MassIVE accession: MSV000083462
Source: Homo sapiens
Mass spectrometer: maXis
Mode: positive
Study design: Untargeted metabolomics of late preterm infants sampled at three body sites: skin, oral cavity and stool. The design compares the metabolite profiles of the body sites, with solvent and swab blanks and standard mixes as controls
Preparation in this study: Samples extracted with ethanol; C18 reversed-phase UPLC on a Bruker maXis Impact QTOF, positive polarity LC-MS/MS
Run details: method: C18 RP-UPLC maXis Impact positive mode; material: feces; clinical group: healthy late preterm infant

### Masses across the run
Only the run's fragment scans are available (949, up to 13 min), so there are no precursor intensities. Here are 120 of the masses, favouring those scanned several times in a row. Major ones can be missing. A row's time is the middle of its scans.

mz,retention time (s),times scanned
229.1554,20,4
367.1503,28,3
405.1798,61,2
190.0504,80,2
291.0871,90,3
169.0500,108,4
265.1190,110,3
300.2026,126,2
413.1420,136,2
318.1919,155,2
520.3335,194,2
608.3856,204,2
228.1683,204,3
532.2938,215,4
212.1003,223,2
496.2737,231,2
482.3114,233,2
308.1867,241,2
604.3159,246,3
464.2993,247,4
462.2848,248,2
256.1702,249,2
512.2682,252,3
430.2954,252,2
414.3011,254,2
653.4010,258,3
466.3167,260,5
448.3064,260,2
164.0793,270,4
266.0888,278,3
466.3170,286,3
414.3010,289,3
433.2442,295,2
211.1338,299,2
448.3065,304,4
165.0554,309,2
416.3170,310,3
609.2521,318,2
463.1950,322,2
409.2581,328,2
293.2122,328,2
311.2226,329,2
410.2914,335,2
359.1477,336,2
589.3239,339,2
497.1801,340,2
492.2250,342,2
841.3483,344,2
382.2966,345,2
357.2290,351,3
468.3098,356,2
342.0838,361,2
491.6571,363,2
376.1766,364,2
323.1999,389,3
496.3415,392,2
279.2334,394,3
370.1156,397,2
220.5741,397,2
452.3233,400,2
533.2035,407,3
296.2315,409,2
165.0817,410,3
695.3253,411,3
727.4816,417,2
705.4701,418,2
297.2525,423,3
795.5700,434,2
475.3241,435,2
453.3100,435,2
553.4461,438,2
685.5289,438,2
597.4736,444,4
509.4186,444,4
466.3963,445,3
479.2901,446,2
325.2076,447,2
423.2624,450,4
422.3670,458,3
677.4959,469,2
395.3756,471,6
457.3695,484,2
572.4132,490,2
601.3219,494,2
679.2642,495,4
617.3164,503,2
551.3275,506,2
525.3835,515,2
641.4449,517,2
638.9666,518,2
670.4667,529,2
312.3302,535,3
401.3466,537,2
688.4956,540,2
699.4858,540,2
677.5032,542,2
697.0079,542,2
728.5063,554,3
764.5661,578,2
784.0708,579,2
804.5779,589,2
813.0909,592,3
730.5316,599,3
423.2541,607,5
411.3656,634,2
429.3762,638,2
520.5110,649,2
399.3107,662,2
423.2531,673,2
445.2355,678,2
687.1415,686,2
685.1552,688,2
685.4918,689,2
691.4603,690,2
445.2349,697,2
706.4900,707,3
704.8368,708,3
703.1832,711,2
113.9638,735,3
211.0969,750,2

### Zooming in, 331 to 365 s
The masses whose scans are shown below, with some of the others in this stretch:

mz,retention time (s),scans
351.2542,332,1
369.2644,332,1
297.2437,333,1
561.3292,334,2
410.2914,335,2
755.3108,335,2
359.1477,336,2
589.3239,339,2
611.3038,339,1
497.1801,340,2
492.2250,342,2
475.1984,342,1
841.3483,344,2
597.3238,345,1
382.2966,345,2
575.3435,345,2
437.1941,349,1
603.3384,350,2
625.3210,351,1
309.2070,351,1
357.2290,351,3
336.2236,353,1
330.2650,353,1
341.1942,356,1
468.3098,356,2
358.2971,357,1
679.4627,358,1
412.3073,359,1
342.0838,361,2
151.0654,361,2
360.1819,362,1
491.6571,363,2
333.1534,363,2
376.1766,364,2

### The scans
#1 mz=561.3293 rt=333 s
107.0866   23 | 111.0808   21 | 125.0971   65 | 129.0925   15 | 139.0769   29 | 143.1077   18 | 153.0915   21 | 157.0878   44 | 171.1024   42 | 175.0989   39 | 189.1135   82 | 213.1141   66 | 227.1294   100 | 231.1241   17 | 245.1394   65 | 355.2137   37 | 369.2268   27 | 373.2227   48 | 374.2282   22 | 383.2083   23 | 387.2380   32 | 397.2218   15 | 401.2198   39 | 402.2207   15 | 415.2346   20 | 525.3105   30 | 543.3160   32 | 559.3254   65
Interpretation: Tentative composition C28H49O11+.
Peak formulas, by exact mass: 107.0866 C8H11+ | 111.0808 C7H11O+ | 125.0971 C8H13O+ | 143.1077 C8H15O2+ | 153.0915 C9H13O2+ | 171.1024 C9H15O3+ | 189.1135 C9H17O4+ | 227.1294 C12H19O4+ | 231.1241 C11H19O5+ | 245.1394 C12H21O5+ | 355.2137 C19H31O6+ | 369.2268 C20H33O6+ | 373.2227 C19H33O7+ | 383.2083 C20H31O7+ | 387.2380 C20H35O7+ | 397.2218 C21H33O7+ | 401.2198 C20H33O8+ | 415.2346 C21H35O8+ | 525.3105 C28H45O9+ | 543.3160 C28H47O10+

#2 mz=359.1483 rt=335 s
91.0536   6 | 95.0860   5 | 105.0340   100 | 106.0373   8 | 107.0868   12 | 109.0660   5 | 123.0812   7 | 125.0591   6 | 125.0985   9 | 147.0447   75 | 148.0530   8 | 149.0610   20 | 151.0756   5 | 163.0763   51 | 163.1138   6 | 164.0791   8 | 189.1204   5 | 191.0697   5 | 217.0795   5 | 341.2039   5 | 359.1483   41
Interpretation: Small ions: 123.0812 C8H11O+, 107.0868 C8H11+.

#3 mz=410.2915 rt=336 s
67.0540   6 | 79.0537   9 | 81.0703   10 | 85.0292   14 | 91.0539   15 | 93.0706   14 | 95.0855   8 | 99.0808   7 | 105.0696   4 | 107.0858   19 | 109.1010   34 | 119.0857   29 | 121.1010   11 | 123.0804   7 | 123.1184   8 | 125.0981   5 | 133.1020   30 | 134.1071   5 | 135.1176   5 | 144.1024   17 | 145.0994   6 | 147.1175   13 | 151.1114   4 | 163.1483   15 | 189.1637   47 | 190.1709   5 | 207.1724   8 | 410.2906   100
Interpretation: C23H40NO5+; most likely C23H39NO5 as [M+H]+. No structure assigned.
Peak formulas, by exact mass: 67.0540 C5H7+ | 79.0537 C6H7+ | 81.0703 C6H9+ | 85.0292 C4H5O2+ | 91.0539 C7H7+ | 93.0706 C7H9+ | 95.0855 C7H11+ | 99.0808 C6H11O+ | 105.0696 C8H9+ | 107.0858 C8H11+ | 109.1010 C8H13+ | 119.0857 C9H11+ | 121.1010 C9H13+ | 123.0804 C8H11O+ | 133.1020 C10H13+ | 135.1176 C10H15+ | 144.1024 C7H14NO2+ | 147.1175 C11H15+ | 151.1114 C10H15O+ | 163.1483 C12H19+ | 189.1637 C14H21+ | 190.1709 C14H22+• | 410.2906 C23H40NO5+ precursor

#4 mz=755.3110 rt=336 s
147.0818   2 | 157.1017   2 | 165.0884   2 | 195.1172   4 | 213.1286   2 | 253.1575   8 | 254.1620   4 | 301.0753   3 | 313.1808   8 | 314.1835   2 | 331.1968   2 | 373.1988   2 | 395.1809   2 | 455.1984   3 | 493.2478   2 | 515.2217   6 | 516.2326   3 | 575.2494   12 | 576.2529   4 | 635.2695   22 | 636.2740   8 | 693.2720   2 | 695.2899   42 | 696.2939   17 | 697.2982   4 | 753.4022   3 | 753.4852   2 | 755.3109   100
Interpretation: Tentative composition C34H52NaO17+.
Peak formulas, by exact mass: 147.0818 C10H11O+ | 195.1172 C15H15+ | 253.1575 C16H22NaO+ | 313.1808 C20H25O3+ | 373.1988 C20H30NaO5+ | 395.1809 C31H23+ | 575.2494 C28H40NaO11+ | 693.2720 C32H46NaO15+ | 695.2899 C32H48NaO15+ | 755.3109 C34H52NaO17+ precursor

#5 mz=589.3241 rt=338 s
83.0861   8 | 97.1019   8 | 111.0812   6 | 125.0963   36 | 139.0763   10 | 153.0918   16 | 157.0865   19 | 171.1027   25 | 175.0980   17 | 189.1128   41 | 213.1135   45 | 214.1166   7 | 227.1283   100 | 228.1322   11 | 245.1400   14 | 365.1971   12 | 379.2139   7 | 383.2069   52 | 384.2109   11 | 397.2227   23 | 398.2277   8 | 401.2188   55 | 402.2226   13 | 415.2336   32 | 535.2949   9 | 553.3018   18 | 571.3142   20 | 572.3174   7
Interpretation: Tentative composition C29H49O12+.
Peak formulas, by exact mass: 83.0861 C6H11+ | 97.1019 C7H13+ | 111.0812 C7H11O+ | 125.0963 C8H13O+ | 139.0763 C8H11O2+ | 153.0918 C9H13O2+ | 157.0865 C8H13O3+ | 171.1027 C9H15O3+ | 175.0980 C8H15O4+ | 189.1128 C9H17O4+ | 213.1135 C11H17O4+ | 227.1283 C12H19O4+ | 245.1400 C12H21O5+ | 365.1971 C20H29O6+ | 379.2139 C21H31O6+ | 383.2069 C20H31O7+ | 397.2227 C21H33O7+ | 401.2188 C20H33O8+ | 415.2336 C21H35O8+ | 535.2949 C29H43O9+ | 553.3018 C29H45O10+ | 571.3142 C29H47O11+

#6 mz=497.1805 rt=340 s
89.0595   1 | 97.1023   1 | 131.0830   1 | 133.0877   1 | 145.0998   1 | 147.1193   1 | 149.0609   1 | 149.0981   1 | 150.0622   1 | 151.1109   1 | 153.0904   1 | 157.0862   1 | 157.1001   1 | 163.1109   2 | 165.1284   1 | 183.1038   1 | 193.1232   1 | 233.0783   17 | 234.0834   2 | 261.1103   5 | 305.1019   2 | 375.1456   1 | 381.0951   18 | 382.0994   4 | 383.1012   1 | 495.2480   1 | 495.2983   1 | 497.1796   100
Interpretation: C25H30NaO9+; most likely C25H30O9 as [M+Na]+. No structure assigned. Likely class: Benzene and substituted derivatives.
Peak formulas, by exact mass: 97.1023 C7H13+ | 149.0609 C9H9O2+ | 153.0904 C9H13O2+ | 157.0862 C8H13O3+ | 165.1284 C11H17O+ | 193.1232 C12H17O2+ | 233.0783 C11H14NaO4+ | 261.1103 C13H18NaO4+ | 375.1456 C20H23O7+ | 381.0951 C19H18NaO7+ | 497.1796 C25H30NaO9+ precursor

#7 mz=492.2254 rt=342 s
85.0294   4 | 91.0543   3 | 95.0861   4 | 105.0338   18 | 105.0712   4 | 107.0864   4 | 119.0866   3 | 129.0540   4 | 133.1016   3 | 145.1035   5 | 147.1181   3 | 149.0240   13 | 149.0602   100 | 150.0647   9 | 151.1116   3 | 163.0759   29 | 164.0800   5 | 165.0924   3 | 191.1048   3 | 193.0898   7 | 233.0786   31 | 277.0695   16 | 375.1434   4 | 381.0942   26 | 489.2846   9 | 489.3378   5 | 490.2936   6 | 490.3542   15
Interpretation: Comes out with scan 6, and the two masses fit one molecule, C25H30O9, as [M+Na]+ there and [M+NH4]+ here. So this ion is probably C25H34NO9+.
Peak formulas, by exact mass: 85.0294 C4H5O2+ | 105.0338 C7H5O+ | 105.0712 C8H9+ | 149.0240 C8H5O3+ | 149.0602 C9H9O2+ | 163.0759 C10H11O2+

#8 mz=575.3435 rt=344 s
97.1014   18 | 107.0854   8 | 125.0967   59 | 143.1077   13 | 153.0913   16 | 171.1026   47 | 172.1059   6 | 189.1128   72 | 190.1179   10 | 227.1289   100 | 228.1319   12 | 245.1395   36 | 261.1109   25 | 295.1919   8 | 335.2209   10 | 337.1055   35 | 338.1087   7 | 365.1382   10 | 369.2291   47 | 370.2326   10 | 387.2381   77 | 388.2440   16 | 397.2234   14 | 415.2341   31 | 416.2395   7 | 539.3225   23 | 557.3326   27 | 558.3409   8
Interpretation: Tentative composition C29H51O11+.
Peak formulas, by exact mass: 97.1014 C7H13+ | 107.0854 C8H11+ | 125.0967 C8H13O+ | 143.1077 C8H15O2+ | 153.0913 C9H13O2+ | 171.1026 C9H15O3+ | 189.1128 C9H17O4+ | 227.1289 C12H19O4+ | 245.1395 C12H21O5+ | 295.1919 C17H27O4+ | 335.2209 C20H31O4+ | 369.2291 C20H33O6+ | 387.2381 C20H35O7+ | 397.2234 C21H33O7+ | 415.2341 C21H35O8+ | 539.3225 C29H47O9+ | 557.3326 C29H49O10+

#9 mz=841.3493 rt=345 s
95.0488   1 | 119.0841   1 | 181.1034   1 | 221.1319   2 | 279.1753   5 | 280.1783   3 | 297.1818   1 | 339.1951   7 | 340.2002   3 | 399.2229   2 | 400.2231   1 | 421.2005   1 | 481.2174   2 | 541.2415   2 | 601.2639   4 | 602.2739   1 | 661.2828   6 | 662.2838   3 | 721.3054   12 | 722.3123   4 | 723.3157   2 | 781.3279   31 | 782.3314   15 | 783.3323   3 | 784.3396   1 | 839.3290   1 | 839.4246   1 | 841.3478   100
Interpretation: Losses from the precursor: C2H4O2 to 781.3279, C6H12O6 to 661.2828.

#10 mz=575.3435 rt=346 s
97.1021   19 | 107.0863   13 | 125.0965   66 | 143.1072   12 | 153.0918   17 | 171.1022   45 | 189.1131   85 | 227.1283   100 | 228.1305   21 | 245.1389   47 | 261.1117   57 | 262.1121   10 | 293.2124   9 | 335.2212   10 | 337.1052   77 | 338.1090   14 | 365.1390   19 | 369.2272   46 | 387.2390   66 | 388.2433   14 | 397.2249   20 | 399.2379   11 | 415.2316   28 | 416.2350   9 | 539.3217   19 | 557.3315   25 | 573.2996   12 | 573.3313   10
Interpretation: Tentative composition C29H51O11+.
Peak formulas, by exact mass: 97.1021 C7H13+ | 107.0863 C8H11+ | 125.0965 C8H13O+ | 143.1072 C8H15O2+ | 153.0918 C9H13O2+ | 171.1022 C9H15O3+ | 189.1131 C9H17O4+ | 227.1283 C12H19O4+ | 245.1389 C12H21O5+ | 261.1117 C15H17O4+ | 293.2124 C18H29O3+ | 335.2212 C20H31O4+ | 369.2272 C20H33O6+ | 387.2390 C20H35O7+ | 397.2249 C21H33O7+ | 399.2379 C21H35O7+ | 415.2316 C21H35O8+ | 539.3217 C29H47O9+ | 557.3315 C29H49O10+

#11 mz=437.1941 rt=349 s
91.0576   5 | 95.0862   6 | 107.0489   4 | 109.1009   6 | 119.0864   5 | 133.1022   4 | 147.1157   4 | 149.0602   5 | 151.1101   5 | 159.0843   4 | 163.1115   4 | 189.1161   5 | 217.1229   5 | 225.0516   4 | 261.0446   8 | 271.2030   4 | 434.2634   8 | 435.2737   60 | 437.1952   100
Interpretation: Tentative composition C24H30NaO6+. This scan alone may not settle the call.

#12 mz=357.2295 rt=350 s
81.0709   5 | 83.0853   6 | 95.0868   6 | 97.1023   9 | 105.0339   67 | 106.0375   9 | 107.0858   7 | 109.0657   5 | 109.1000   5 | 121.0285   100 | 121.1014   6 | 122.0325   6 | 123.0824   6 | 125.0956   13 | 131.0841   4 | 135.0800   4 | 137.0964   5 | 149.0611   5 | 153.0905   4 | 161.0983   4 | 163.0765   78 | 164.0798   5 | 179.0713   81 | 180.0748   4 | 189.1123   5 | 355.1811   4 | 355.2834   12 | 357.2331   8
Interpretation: Tentative composition C19H33O6+. The call may need more than this one scan.
Peak formulas, by exact mass: 81.0709 C6H9+ | 83.0853 C6H11+ | 95.0868 C7H11+ | 97.1023 C7H13+ | 105.0339 C7H5O+ | 107.0858 C8H11+ | 109.0657 C7H9O+ | 121.0285 C7H5O2+ | 121.1014 C9H13+ | 125.0956 C8H13O+ | 137.0964 C9H13O+ | 149.0611 C9H9O2+ | 163.0765 C10H11O2+ | 179.0713 C10H11O3+ | 189.1123 C9H17O4+

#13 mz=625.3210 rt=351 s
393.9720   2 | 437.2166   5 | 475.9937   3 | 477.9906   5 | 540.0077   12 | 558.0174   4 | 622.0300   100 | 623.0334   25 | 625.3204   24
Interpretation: Tentative composition C30H50NaO12+. This scan alone may not settle the call. Much of the strong signal is not assigned to this ion.

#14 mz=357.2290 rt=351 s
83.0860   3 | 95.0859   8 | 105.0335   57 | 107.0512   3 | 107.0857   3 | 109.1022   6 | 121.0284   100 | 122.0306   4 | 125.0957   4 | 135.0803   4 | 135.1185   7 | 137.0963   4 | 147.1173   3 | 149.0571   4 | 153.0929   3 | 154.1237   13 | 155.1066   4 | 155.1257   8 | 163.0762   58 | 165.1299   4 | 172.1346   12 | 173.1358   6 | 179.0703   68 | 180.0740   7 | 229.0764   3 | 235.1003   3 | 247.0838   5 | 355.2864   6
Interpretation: Small ions: 172.1346 C9H18NO2+, 154.1237 C9H16NO+, 109.1022 C8H13+, 95.0859 C7H11+. Candidate ion formulas, none certain: C20H29N4O2+ 0.20.

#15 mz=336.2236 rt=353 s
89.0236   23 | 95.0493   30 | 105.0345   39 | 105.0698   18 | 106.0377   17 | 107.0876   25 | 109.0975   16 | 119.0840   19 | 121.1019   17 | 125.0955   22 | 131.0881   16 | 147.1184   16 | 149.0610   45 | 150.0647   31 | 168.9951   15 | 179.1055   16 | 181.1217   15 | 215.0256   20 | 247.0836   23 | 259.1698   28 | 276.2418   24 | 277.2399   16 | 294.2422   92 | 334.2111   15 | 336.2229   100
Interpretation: Small ions: 121.1019 C9H13+, 105.0698 C8H9+, 89.0236 C3H5O3+.

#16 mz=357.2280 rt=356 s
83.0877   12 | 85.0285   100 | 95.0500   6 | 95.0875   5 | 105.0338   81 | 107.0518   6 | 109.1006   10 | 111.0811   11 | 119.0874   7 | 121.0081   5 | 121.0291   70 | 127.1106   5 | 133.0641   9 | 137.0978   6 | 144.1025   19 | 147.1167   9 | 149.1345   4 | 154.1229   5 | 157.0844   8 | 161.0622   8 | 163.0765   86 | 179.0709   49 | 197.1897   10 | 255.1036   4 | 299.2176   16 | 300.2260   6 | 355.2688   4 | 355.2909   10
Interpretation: Tentative composition C19H33O6+. The call may need more than this one scan.
Peak formulas, by exact mass: 85.0285 C4H5O2+ | 95.0500 C6H7O+ | 105.0338 C7H5O+ | 109.1006 C8H13+ | 111.0811 C7H11O+ | 121.0291 C7H5O2+ | 133.0641 C9H9O+ | 147.1167 C11H15+ | 163.0765 C10H11O2+ | 179.0709 C10H11O3+ | 197.1897 C13H25O+

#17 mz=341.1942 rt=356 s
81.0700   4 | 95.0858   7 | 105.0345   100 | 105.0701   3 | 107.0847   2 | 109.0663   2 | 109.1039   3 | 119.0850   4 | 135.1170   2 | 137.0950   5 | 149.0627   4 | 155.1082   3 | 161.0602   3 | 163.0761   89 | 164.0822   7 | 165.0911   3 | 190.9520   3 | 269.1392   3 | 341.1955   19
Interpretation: Tentative composition C16H30NaO6+. The call may need more than this one scan.
Peak formulas, by exact mass: 95.0858 C7H11+ | 105.0345 C7H5O+ | 119.0850 C9H11+ | 137.0950 C7H14NaO+ | 163.0761 C10H11O2+ | 341.1955 C16H30NaO6+ precursor

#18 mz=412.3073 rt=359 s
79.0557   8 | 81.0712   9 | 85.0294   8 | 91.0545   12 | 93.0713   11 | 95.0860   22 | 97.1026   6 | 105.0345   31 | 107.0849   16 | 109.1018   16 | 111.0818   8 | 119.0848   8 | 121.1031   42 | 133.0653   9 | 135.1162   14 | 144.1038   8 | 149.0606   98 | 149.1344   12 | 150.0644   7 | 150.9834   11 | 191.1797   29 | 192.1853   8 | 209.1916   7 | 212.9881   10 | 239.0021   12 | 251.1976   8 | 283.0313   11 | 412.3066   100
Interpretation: Tentative composition C23H42NO5+.
Peak formulas, by exact mass: 85.0294 C4H5O2+ | 91.0545 C7H7+ | 95.0860 C7H11+ | 105.0345 C7H5O+ | 107.0849 C8H11+ | 109.1018 C8H13+ | 111.0818 C7H11O+ | 119.0848 C9H11+ | 133.0653 C9H9O+ | 135.1162 C10H15+ | 149.0606 C9H9O2+ | 191.1797 C14H23+ | 209.1916 C14H25O+ | 412.3066 C23H42NO5+ precursor

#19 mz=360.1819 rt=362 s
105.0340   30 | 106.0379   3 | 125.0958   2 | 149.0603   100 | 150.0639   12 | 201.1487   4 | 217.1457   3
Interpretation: Tentative composition C20H26NO5+.
Peak formulas, by exact mass: 105.0340 C7H5O+ | 149.0603 C9H9O2+ | 201.1487 C11H21O3+

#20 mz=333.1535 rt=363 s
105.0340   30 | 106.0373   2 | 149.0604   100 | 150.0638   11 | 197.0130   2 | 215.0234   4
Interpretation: Likely Diethylene glycol dibenzoate, O=C(OCCOCCOC(=O)c1ccccc1)c1ccccc1 (C18H18O5, [M+NH4]+). What was isolated is the M+1 isotope of that ion.

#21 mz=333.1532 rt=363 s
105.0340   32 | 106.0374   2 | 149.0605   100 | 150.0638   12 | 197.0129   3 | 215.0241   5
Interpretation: Likely Diethylene glycol dibenzoate, O=C(OCCOCCOC(=O)c1ccccc1)c1ccccc1 (C18H18O5, [M+NH4]+). Likely class: Benzene and substituted derivatives. What was isolated is the M+1 isotope of that ion.

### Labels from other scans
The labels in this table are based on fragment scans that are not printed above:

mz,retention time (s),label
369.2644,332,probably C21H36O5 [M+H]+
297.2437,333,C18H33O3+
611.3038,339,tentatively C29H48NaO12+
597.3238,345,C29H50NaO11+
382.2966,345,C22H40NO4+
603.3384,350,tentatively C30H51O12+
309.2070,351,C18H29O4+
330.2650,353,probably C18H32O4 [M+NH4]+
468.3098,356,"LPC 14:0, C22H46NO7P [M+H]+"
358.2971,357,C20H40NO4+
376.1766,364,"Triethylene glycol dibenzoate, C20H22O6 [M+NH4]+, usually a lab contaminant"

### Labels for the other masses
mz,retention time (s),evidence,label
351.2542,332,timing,probably [M+H-H2O]+ of the molecule that gives 369.2644 (C21H36O5)
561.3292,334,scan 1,tentatively C28H49O11+
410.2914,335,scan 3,probably C23H39NO5 [M+H]+
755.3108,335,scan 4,tentatively C34H52NaO17+
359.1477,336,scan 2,not assigned
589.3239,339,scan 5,tentatively C29H49O12+
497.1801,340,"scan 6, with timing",probably [M+Na]+ of the molecule that gives 492.2250 (C25H30O9)
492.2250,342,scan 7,probably C25H30O9 [M+NH4]+
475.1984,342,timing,probably [M+H]+ of the molecule that gives 492.2250 (C25H30O9)
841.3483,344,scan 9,not assigned
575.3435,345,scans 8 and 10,tentatively C29H51O11+
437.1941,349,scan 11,tentatively C24H30NaO6+
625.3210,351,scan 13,tentatively C30H50NaO12+ (the spectrum may be mixed)
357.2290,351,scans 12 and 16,tentatively C19H33O6+
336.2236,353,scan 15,not assigned
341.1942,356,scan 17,tentatively C16H30NaO6+
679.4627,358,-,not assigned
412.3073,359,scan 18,tentatively C23H42NO5+
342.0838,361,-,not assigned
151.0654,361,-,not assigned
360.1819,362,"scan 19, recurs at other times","tentatively C20H26NO5+ (perhaps background, or a peak's tail)"
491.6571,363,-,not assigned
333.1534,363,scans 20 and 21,perhaps an isotope peak of C18H22NO5+

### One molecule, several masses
- At 332 s, 2 masses probably come from one molecule, C21H36O5: 369.2644 [M+H]+ and 351.2542 [M+H-H2O]+.
- At 342 s, 3 masses probably come from one molecule, C25H30O9: 492.2250 [M+NH4]+, 475.1984 [M+H]+ and 497.1801 [M+Na]+.